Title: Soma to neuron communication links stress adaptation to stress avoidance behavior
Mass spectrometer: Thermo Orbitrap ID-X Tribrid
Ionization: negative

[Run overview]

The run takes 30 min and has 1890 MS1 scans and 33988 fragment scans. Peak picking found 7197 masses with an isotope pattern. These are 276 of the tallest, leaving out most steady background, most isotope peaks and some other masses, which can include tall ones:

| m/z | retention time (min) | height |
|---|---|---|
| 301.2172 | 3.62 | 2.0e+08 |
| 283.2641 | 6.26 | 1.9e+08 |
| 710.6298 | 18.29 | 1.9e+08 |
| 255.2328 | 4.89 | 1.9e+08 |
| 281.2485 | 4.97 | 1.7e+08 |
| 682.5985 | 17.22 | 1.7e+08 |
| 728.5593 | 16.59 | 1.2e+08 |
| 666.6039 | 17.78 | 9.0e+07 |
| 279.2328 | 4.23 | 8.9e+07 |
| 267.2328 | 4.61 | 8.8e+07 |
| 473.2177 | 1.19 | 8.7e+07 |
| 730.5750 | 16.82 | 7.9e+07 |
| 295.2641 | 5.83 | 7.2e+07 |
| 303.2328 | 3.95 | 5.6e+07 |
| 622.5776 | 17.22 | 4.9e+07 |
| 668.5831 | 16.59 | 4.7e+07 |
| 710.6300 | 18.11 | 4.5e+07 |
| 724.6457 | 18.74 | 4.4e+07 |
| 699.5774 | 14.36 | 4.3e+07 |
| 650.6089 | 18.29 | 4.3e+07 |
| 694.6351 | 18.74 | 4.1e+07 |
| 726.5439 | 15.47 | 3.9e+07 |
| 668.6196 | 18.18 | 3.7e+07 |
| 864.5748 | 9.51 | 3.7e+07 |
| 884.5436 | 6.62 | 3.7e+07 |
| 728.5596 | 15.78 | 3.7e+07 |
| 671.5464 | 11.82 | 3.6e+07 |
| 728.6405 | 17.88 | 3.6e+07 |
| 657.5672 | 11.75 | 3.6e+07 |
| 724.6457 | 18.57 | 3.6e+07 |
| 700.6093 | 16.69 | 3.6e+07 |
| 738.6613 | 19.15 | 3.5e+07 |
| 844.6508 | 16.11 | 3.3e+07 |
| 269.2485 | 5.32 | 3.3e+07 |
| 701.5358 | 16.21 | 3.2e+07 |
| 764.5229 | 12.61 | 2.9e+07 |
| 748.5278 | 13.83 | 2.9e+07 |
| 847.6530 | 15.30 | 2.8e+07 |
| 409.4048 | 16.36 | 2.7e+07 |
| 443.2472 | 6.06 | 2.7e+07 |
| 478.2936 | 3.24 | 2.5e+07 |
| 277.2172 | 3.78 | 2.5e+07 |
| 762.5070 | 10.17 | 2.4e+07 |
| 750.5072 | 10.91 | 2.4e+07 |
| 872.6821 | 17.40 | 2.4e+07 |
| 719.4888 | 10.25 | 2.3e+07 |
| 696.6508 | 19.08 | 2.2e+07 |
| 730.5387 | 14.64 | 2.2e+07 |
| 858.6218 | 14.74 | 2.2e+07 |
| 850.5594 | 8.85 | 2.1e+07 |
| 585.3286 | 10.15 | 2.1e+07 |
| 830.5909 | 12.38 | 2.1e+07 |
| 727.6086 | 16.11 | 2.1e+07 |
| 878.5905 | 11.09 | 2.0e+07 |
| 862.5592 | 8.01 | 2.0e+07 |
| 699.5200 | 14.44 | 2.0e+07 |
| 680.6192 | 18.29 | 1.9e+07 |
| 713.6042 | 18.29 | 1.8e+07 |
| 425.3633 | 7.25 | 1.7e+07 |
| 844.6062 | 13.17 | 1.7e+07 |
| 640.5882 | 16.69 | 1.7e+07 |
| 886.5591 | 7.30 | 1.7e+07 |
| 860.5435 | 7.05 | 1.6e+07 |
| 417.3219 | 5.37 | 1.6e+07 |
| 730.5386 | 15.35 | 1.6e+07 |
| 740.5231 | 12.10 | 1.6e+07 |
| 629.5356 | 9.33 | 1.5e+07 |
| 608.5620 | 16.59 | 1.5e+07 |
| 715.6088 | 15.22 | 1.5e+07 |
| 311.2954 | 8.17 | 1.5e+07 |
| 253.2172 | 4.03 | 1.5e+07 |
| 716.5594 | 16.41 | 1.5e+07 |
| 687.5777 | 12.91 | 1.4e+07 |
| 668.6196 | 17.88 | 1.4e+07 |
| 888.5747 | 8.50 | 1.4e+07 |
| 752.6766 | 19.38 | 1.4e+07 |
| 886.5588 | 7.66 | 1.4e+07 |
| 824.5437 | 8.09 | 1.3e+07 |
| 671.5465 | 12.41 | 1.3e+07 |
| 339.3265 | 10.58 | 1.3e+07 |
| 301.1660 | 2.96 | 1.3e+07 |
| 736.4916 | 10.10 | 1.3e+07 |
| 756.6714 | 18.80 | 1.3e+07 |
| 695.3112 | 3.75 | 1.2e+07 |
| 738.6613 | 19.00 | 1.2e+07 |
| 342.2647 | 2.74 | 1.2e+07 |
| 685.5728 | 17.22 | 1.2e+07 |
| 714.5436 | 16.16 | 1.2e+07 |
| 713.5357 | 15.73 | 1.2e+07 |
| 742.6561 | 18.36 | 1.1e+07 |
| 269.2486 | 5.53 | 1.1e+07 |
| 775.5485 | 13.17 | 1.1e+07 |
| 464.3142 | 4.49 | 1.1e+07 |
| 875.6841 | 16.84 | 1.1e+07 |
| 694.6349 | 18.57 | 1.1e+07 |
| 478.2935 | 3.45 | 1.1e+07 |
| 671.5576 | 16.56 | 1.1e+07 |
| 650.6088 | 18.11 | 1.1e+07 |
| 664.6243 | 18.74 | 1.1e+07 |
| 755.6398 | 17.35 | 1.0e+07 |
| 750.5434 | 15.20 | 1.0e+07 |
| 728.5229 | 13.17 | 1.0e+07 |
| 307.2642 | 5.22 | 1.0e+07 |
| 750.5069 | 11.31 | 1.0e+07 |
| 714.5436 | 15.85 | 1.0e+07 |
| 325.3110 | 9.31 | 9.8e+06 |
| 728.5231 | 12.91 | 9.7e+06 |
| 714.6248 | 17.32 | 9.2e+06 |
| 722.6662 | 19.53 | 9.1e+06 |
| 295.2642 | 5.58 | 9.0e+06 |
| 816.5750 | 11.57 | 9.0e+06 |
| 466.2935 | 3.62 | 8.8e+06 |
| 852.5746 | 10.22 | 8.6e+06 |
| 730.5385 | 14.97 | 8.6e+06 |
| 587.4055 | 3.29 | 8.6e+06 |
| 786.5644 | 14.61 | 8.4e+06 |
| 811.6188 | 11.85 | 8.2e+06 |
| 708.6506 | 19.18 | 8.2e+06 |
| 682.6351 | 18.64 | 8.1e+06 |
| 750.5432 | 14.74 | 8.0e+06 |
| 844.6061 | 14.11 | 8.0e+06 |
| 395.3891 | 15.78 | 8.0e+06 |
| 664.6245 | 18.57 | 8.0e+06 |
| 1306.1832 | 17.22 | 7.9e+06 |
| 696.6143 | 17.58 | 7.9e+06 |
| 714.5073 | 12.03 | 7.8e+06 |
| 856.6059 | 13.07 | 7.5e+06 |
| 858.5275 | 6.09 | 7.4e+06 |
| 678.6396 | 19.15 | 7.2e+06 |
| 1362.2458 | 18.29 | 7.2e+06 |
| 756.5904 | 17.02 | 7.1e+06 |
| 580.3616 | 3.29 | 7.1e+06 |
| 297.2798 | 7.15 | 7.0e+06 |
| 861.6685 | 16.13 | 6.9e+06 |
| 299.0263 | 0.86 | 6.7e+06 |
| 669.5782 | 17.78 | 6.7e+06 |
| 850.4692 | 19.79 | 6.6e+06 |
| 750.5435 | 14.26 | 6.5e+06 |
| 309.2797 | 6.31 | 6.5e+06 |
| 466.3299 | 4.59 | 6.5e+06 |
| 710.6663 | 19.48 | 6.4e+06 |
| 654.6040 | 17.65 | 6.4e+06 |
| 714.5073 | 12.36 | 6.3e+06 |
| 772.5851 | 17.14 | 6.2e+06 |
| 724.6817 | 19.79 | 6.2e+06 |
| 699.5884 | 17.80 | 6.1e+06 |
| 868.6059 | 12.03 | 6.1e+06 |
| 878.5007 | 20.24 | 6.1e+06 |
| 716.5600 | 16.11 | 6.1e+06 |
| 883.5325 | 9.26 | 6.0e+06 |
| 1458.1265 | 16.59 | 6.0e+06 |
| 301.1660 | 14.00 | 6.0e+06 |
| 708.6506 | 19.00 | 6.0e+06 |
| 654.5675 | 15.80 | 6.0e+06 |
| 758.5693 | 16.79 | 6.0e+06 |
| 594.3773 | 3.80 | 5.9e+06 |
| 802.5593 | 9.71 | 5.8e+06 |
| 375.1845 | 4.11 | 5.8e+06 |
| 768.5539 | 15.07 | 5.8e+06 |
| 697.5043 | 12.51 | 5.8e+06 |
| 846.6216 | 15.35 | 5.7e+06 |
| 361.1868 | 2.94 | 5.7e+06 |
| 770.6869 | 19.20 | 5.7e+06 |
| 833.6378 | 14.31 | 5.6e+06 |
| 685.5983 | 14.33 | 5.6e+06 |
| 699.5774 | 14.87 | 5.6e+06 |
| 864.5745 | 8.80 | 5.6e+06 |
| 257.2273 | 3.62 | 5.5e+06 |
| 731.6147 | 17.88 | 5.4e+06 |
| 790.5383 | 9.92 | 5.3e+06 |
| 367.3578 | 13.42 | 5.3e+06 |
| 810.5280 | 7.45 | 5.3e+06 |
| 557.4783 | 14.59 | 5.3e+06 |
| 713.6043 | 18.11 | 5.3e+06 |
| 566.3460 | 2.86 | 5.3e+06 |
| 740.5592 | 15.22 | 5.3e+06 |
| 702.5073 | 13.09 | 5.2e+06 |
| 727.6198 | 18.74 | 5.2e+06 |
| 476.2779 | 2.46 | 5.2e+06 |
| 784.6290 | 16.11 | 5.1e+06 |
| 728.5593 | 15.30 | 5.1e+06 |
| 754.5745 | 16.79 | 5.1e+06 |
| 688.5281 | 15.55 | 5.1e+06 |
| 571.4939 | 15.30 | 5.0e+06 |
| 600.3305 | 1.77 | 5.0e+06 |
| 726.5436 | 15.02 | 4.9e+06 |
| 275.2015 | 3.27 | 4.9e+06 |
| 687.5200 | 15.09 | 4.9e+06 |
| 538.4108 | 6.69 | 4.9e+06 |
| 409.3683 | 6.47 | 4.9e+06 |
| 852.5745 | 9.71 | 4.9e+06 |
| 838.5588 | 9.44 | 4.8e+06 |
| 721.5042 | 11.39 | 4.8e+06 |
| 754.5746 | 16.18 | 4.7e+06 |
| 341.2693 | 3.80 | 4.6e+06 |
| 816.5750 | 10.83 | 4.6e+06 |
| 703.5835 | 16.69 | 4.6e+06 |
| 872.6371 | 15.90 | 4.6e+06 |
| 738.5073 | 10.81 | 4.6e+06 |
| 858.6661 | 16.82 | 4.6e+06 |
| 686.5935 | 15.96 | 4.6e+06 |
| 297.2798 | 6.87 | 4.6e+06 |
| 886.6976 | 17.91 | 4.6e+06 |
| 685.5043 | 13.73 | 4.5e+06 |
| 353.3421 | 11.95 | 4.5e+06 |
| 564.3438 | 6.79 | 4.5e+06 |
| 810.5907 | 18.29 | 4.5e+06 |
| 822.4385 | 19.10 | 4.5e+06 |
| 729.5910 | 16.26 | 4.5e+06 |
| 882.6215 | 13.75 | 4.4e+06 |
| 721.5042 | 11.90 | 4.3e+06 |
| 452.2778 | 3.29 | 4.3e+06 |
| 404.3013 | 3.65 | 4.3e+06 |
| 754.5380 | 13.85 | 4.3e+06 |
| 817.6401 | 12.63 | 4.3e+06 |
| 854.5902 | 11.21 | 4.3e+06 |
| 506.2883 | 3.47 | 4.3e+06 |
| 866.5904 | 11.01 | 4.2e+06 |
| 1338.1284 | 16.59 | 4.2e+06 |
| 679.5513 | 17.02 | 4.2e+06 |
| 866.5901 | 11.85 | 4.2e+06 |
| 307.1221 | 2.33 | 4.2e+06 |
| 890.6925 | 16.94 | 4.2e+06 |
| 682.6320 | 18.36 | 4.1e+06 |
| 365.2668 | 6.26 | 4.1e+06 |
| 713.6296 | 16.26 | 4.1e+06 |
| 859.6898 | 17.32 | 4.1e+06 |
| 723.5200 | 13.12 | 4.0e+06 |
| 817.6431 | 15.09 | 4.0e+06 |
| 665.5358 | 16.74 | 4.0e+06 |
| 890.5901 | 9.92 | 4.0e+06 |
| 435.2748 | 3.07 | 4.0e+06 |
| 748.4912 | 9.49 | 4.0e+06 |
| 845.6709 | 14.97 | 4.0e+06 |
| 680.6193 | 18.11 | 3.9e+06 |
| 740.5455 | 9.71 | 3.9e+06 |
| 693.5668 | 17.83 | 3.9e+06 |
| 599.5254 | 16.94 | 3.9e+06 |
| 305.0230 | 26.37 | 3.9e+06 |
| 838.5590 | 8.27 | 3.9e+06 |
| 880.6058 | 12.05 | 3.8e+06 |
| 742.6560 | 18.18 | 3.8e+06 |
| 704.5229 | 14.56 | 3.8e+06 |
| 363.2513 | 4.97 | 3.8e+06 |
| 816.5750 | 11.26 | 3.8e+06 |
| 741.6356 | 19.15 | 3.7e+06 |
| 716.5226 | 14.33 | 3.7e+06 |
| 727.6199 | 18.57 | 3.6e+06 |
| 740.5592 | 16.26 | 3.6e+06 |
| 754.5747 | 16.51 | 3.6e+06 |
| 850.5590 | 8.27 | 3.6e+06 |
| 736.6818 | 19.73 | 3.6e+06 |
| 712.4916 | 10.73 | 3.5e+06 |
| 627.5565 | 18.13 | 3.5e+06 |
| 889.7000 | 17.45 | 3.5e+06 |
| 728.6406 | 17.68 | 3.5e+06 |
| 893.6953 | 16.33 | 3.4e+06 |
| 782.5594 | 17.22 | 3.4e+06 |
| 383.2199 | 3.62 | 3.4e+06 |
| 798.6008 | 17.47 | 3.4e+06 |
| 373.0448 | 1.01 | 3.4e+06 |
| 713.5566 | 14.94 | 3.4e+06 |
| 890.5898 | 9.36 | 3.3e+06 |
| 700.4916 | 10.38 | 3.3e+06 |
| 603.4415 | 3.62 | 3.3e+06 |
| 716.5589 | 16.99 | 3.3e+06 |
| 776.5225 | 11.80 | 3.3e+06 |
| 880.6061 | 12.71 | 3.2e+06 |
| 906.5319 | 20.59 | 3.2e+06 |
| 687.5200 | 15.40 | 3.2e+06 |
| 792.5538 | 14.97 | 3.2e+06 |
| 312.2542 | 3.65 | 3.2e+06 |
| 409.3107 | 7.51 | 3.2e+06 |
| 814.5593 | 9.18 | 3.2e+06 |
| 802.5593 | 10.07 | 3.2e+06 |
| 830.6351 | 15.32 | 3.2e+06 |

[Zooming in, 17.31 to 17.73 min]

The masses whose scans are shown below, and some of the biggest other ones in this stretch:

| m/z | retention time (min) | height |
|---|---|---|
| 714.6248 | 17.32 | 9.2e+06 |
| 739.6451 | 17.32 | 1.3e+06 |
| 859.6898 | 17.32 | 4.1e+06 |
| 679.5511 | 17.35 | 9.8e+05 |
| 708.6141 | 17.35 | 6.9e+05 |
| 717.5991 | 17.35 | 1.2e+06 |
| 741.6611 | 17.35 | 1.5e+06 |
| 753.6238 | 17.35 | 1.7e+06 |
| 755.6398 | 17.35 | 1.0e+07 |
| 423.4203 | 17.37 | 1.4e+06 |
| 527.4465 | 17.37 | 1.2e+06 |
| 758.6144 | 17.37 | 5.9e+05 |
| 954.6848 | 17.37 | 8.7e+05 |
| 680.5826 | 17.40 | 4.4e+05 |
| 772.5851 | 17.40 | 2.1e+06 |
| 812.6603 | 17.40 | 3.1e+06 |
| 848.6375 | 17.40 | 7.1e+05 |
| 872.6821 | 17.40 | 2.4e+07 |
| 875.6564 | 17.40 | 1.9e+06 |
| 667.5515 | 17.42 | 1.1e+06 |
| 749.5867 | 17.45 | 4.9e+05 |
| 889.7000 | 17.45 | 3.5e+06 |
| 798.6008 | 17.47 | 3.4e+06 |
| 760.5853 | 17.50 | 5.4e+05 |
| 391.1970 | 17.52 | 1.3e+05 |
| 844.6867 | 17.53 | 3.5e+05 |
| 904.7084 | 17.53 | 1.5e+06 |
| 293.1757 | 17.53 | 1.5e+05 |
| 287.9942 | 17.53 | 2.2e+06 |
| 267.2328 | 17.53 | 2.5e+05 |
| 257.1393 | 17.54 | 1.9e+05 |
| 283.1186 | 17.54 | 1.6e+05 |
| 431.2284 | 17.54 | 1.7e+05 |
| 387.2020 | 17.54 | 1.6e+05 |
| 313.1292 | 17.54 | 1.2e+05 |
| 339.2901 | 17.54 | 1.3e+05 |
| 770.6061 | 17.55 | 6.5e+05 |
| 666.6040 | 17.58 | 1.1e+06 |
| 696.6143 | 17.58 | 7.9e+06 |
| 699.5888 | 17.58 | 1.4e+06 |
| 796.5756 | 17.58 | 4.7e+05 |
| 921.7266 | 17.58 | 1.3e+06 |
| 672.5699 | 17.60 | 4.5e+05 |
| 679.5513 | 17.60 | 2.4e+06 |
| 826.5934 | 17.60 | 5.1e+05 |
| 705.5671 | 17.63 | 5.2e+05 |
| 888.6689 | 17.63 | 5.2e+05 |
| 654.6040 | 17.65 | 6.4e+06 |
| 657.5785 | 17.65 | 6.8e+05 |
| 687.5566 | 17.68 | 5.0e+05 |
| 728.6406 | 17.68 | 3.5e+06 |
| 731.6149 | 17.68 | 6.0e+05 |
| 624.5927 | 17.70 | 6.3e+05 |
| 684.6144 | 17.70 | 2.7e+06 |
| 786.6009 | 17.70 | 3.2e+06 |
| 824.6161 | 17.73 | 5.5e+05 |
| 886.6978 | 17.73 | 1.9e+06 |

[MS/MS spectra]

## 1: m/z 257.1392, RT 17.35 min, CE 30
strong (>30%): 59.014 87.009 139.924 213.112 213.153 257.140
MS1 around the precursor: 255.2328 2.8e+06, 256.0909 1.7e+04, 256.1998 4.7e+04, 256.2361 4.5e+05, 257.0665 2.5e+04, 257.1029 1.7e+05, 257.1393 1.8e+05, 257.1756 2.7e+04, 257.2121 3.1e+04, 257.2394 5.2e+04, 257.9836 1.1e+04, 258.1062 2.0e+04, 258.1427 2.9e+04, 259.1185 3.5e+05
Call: Ion formula C13H21O5-; adduct and structure open.
Fragment ions: 257.140: C13H21O5- precursor; 213.112: C11H17O4- (loss of C2H4O); 87.009: C3H3O3-; 59.014: C2H3O2-

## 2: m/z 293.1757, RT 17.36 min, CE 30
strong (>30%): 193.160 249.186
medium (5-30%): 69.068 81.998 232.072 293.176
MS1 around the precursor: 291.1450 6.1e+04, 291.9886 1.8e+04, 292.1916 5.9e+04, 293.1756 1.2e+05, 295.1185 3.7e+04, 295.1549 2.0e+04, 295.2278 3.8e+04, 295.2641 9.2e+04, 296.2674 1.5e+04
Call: C17H25O4-; most likely C17H26O4 as [M-H]-. No structure assigned.
Structure candidates for C17H26O4 [M-H]-, most likely first: CC(C(=O)O)C(=O)OC1(C(C)C)C2CC3CC(C2)CC1C3, p=0.09; CC(C(=O)O)C(=O)OC1(C(C)C)CC2CC1C1CCCC21, p=0.03; other, p=0.88
Fragment ions: 293.176: C17H25O4- precursor; 249.186: C16H25O2- (loss of CO2); 193.160: C13H21O-

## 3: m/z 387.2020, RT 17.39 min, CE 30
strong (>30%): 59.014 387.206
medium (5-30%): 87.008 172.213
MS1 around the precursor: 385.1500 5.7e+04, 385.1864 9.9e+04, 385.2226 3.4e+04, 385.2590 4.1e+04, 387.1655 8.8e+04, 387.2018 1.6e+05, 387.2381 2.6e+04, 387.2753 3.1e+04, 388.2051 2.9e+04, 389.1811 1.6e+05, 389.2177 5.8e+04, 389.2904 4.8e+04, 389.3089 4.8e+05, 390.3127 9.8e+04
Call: Ion formula C19H31O8-; adduct and structure open.
Fragment ions: 387.206: C19H31O8- precursor; 87.008: C3H3O3-; 59.014: C2H3O2-

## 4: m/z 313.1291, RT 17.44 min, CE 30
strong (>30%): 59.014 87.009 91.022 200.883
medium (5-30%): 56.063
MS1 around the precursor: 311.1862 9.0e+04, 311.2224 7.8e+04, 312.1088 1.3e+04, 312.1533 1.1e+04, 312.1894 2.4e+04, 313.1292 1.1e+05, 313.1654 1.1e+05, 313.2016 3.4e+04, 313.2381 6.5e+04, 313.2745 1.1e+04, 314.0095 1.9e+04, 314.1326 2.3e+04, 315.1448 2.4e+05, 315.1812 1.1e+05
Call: Ion formula C15H21O7-; adduct and structure open. Another ion of the same compound would help confirm this.
Fragment ions: 87.009: C3H3O3-; 59.014: C2H3O2-

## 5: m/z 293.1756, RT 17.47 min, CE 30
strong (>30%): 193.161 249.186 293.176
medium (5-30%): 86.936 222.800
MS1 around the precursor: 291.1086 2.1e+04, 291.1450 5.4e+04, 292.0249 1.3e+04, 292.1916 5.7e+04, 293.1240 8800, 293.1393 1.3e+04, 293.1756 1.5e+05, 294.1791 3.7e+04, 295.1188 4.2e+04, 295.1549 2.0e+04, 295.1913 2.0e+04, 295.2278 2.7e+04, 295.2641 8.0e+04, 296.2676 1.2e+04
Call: C17H25O4-; most likely C17H26O4 as [M-H]-. No structure assigned.
Structure candidates for C17H26O4 [M-H]-, most likely first: CC(C(=O)O)C(=O)OC1(C(C)C)C2CC3CC(C2)CC1C3, p=0.09; CC(C(=O)O)C(=O)OC1(C(C)C)CC2CC1C1CCCC21, p=0.03; other, p=0.88
Fragment ions: 293.176: C17H25O4- precursor; 249.186: C16H25O2- (loss of CO2); 193.161: C13H21O-

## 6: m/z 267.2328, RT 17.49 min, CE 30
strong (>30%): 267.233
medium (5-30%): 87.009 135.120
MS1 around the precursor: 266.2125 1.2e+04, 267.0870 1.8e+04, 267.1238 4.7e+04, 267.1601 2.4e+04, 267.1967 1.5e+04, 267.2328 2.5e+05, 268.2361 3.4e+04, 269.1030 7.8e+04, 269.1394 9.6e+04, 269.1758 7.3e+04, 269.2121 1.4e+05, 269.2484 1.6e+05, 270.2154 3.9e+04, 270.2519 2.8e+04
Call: Ion formula probably C17H31O2-. Another ion of the same compound would help confirm this.

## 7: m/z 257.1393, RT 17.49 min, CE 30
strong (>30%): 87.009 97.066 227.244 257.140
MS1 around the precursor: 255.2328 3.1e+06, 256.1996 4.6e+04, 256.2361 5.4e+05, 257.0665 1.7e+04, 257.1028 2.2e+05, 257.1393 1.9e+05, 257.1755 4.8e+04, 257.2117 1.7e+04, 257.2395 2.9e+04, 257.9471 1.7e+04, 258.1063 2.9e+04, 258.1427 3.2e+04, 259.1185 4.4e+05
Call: Ion formula probably C13H21O5-. The spectrum may be mixed.
Fragment ions: 257.140: C13H21O5- precursor; 97.066: C6H9O-; 87.009: C3H3O3-

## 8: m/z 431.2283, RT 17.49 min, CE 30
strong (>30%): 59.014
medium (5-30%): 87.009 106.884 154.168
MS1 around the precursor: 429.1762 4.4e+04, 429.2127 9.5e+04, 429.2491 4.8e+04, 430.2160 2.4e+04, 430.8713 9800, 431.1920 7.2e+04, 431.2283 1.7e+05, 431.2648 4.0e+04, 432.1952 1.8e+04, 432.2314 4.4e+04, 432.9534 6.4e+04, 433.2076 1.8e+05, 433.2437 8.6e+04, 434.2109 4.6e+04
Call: Ion formula probably C21H35O9-.
Fragment ions: 87.009: C3H3O3-; 59.014: C2H3O2-

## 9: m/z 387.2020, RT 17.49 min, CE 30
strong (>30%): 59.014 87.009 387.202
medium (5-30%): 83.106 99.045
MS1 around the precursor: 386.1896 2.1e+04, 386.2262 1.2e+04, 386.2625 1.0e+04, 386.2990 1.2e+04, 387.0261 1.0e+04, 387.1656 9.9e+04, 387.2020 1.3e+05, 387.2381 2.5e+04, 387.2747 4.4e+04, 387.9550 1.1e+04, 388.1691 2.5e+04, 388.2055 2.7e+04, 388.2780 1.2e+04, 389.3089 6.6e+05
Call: Ion formula C19H31O8-; adduct and structure open.
Fragment ions: 387.202: C19H31O8- precursor; 99.045: C5H7O2-; 87.009: C3H3O3-; 59.014: C2H3O2-

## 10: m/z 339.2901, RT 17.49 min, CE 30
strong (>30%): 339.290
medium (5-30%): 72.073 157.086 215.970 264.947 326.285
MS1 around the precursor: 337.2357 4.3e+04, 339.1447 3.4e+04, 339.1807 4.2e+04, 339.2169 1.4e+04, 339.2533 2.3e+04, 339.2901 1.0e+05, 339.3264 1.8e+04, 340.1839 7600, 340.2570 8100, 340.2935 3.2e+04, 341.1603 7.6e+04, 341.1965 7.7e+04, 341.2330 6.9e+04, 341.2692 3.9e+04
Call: Ion formula probably C21H39O3-. The spectrum may be mixed.

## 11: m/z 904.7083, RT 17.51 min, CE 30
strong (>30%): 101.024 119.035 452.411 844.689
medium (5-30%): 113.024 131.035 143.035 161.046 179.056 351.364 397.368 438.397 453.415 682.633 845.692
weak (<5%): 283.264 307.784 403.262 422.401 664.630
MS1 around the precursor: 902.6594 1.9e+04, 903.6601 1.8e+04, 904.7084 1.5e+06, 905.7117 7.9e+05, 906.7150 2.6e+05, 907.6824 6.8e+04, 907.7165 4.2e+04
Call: C50H98NO12-; most likely C48H95NO10 as [M+CH3COO]-. No structure assigned.
Fragment ions: 844.689: C48H94NO10- (loss of C2H4O2); 682.633: C42H84NO5-; 452.411: C28H54NO3-; 397.368: C25H49O3-; 179.056: C6H11O6-; 161.046: C6H9O5-; 143.035: C6H7O4-; 131.035: C5H7O4-; 119.035: C4H7O4-; 113.024: C5H5O3-; 101.024: C4H5O3-

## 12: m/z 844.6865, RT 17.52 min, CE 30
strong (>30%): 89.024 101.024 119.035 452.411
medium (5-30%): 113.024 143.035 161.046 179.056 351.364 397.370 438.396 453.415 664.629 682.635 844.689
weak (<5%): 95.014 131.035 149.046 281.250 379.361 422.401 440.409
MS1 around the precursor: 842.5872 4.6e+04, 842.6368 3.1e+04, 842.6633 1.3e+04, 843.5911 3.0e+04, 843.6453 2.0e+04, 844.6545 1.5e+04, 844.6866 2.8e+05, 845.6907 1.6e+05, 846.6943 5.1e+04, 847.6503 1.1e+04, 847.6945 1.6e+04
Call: Elutes with scan 11, and together they fit one molecule, C48H95NO10, as [M+CH3COO]- there and [M-H]- here. The ion is then C48H94NO10-.
Fragment ions: 844.689: C48H94NO10- precursor; 682.635: C42H84NO5-; 452.411: C28H54NO3-; 438.396: C27H52NO3-; 351.364: C24H47O-; 179.056: C6H11O6-; 161.046: C6H9O5-; 143.035: C6H7O4-; 119.035: C4H7O4-; 113.024: C5H5O3-; 101.024: C4H5O3-; 89.024: C3H5O3-

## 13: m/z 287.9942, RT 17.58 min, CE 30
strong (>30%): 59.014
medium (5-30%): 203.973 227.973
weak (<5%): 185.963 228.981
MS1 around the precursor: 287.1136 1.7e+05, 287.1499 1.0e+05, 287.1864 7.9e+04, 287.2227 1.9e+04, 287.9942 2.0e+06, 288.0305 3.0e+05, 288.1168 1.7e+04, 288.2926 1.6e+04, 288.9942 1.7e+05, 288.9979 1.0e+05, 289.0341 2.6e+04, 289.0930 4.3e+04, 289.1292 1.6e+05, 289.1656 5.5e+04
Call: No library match. Tentative formulas, best first: C8H8N3O5P2- 0.55; C6H11NO8PS- 0.17. Top candidate: [M-H]- of C8H9N3O5P2. Assuming C8H8N3O5P2-: peaks explained: 227.973 C6H4N3O3P2-, 203.973 C4H4N3O3P2-, 59.014 C2H3O2-. Losses from the precursor: C2H4O2 to 227.973.

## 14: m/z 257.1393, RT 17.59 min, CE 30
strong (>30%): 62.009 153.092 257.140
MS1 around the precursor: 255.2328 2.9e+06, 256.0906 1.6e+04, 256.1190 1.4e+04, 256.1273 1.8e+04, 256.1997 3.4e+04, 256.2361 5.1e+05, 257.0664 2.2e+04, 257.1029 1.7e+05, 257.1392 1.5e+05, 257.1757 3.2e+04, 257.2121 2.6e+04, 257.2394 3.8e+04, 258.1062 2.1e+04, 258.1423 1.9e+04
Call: Ion formula C13H21O5-; adduct and structure open. A better scan would help confirm this. The spectrum may be mixed.
Fragment ions: 257.140: C13H21O5- precursor; 153.092: C9H13O2-

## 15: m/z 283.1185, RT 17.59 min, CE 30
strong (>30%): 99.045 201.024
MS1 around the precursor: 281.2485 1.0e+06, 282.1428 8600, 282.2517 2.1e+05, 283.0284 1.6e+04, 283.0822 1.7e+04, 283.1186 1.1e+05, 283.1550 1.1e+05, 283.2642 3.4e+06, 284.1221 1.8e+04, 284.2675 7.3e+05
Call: Ion formula probably C14H19O6-. A better scan would help confirm this. The spectrum may be mixed.
Fragment ions: 99.045: C5H7O2-

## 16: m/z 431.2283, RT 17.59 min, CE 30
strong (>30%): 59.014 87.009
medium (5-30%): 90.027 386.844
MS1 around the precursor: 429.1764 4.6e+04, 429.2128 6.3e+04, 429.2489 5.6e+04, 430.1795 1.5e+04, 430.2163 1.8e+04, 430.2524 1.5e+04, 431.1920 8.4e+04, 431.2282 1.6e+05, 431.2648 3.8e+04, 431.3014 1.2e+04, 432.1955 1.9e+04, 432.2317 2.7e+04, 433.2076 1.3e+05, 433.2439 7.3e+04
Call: Ion formula C21H35O9-; adduct and structure open. A better scan would help confirm this.
Fragment ions: 87.009: C3H3O3-; 59.014: C2H3O2-

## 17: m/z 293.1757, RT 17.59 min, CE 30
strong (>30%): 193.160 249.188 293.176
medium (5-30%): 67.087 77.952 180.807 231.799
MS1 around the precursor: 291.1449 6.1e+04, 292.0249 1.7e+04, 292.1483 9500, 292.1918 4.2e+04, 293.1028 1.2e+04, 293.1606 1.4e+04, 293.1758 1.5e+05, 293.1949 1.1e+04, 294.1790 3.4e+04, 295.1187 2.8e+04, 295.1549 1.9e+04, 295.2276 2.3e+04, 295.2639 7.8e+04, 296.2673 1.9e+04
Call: C17H25O4-; most likely C17H26O4 as [M-H]-. No structure assigned.

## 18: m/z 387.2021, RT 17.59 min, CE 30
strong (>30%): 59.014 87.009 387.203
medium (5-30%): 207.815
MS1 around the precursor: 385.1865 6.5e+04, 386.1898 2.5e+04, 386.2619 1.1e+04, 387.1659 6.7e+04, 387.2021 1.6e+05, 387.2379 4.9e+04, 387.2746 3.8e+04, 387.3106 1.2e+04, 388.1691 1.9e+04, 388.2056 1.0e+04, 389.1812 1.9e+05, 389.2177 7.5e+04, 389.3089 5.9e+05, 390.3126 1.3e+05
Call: Ion formula C19H31O8-; adduct and structure open.
Fragment ions: 387.203: C19H31O8- precursor; 87.009: C3H3O3-; 59.014: C2H3O2-

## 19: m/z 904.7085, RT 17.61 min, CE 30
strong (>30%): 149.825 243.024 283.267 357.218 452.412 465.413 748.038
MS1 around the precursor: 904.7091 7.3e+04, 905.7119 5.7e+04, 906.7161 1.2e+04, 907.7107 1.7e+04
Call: Ion formula probably C50H98NO12-.

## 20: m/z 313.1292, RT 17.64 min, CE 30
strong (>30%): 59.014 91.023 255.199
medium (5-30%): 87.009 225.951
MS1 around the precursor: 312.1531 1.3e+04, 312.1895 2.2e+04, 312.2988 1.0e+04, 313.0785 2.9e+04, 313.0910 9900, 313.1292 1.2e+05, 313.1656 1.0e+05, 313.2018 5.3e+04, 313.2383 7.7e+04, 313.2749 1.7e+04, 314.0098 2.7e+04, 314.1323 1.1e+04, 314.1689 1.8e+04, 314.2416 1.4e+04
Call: Ion formula probably C15H21O7-. Another ion of the same compound would help confirm this. The spectrum may be mixed.
Fragment ions: 87.009: C3H3O3-; 59.014: C2H3O2-

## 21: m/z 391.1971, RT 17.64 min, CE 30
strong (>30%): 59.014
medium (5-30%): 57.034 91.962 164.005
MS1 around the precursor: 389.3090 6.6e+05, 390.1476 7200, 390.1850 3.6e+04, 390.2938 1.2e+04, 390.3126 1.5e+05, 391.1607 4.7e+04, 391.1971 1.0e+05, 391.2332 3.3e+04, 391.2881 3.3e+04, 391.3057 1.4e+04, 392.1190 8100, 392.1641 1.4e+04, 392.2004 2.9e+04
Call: Ion formula probably C18H31O9-. A better scan would help confirm this. The spectrum may be mixed.
Fragment ions: 59.014: C2H3O2-; 57.034: C3H5O-

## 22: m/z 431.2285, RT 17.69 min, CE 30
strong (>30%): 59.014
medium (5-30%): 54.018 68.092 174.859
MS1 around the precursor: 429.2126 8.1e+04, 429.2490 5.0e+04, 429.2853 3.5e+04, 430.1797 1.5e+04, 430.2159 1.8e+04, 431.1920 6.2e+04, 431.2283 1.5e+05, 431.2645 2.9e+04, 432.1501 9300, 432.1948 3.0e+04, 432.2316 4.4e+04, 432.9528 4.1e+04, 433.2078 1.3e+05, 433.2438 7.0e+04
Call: Ion formula C21H35O9-; adduct and structure open. A better scan would help confirm this.
Fragment ions: 59.014: C2H3O2-

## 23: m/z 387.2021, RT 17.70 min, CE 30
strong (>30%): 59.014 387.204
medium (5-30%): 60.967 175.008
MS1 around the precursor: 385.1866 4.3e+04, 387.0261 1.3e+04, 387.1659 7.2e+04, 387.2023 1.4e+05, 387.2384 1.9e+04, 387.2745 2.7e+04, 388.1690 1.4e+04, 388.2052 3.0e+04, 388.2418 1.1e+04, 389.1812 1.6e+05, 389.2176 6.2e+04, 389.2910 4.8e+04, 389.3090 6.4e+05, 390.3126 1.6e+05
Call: Ion formula probably C19H31O8-.
Fragment ions: 387.204: C19H31O8- precursor; 59.014: C2H3O2-

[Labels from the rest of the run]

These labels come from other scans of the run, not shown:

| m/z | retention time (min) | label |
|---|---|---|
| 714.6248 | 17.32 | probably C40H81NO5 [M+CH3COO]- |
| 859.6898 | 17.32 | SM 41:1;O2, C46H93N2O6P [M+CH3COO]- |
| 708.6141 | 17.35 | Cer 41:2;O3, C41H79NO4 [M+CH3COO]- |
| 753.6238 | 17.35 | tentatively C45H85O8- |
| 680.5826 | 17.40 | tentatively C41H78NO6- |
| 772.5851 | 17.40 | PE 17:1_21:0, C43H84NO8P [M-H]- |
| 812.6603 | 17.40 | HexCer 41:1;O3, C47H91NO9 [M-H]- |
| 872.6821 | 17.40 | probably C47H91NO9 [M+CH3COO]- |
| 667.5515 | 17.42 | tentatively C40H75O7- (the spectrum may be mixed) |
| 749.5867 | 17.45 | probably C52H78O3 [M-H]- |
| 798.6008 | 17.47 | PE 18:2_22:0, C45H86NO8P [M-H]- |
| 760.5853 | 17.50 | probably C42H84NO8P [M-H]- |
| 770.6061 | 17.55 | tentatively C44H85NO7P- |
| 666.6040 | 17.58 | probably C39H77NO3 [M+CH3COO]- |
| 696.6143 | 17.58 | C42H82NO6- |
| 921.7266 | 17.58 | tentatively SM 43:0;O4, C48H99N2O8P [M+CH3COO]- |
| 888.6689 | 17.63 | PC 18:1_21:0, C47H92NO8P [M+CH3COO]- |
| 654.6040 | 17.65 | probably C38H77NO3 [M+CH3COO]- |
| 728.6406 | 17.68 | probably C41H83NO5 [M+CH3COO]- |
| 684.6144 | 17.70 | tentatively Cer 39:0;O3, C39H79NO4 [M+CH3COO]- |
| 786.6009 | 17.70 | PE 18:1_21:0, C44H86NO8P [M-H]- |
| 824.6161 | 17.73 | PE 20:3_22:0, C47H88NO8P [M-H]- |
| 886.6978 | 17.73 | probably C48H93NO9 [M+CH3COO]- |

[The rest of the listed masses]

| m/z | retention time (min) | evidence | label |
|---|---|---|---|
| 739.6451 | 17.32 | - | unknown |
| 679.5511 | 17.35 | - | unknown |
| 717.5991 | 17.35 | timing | probably [M+NO3]- of the molecule that gives 714.6248 (C40H81NO5) |
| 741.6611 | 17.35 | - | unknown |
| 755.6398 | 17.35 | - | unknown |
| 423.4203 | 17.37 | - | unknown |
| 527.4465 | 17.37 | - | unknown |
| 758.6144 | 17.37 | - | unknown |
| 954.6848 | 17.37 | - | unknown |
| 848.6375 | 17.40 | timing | probably [M+Cl]- of the molecule that gives 812.6603 (HexCer 41:1;O3) |
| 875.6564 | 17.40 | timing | probably [M+NO3]- of the molecule that gives 812.6603 (HexCer 41:1;O3) |
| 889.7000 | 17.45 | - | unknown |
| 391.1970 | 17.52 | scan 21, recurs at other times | tentatively C18H31O9- (the spectrum may be mixed) (perhaps background, or a peak's tail) |
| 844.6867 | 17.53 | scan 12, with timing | probably [M-H]- of the molecule that gives 904.7084 (C48H95NO10) |
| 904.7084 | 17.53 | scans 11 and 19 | probably C48H95NO10 [M+CH3COO]- |
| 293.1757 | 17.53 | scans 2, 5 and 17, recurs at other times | probably C17H26O4 [M-H]- (perhaps background, or a peak's tail) |
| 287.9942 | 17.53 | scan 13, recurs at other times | unknown (perhaps background, or a peak's tail) |
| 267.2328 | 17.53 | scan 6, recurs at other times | tentatively C17H31O2- (perhaps background, or a peak's tail) |
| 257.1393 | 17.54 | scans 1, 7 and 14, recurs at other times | C13H21O5- (perhaps background, or a peak's tail) |
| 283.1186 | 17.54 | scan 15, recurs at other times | tentatively C14H19O6- (the spectrum may be mixed) (perhaps background, or a peak's tail) |
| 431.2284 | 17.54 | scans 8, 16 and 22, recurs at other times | tentatively C21H35O9- (perhaps background, or a peak's tail) |
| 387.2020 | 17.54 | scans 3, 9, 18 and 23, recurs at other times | C19H31O8- (perhaps background, or a peak's tail) |
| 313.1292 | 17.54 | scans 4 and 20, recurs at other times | probably C15H21O7- (perhaps background, or a peak's tail) |
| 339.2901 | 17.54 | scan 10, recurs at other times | tentatively C21H39O3- (the spectrum may be mixed) (perhaps background, or a peak's tail) |
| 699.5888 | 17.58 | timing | probably [M+NO3]- of the molecule that gives 696.6143 (C40H79NO4) |
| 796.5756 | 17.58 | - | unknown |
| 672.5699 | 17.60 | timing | probably [M+Cl]- of the molecule that gives 696.6143 (C40H79NO4) |
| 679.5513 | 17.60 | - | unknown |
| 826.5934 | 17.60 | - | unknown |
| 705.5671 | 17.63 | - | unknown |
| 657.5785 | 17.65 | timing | probably [M+NO3]- of the molecule that gives 654.6040 (C38H77NO3) |
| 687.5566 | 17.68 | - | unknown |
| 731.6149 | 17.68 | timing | probably [M+NO3]- of the molecule that gives 728.6406 (C41H83NO5) |
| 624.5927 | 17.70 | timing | probably [M-H]- of the molecule that gives 684.6144 (tentatively Cer 39:0;O3) |

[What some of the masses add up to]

- At 17.32 min, 2 masses probably come from one molecule, C40H81NO5: 714.6248 [M+CH3COO]- and 717.5991 [M+NO3]-.
- At 17.40 min, 3 masses probably come from one molecule, HexCer 41:1;O3 (C47H91NO9): 812.6603 [M-H]-, 848.6375 [M+Cl]- and 875.6564 [M+NO3]-.
- At 17.53 min, 2 masses probably come from one molecule, C48H95NO10: 904.7084 [M+CH3COO]- and 844.6867 [M-H]-.
- At 17.58 min, 3 masses probably come from one molecule, C40H79NO4: 696.6143 [M+CH3COO]-, 672.5699 [M+Cl]- and 699.5888 [M+NO3]-.
- At 17.65 min, 2 masses probably come from one molecule, C38H77NO3: 654.6040 [M+CH3COO]- and 657.5785 [M+NO3]-.
- At 17.68 min, 2 masses probably come from one molecule, C41H83NO5: 728.6406 [M+CH3COO]- and 731.6149 [M+NO3]-.
- At 17.70 min, 2 masses probably come from one molecule, tentatively Cer 39:0;O3 (C39H79NO4): 684.6144 [M+CH3COO]- and 624.5927 [M-H]-.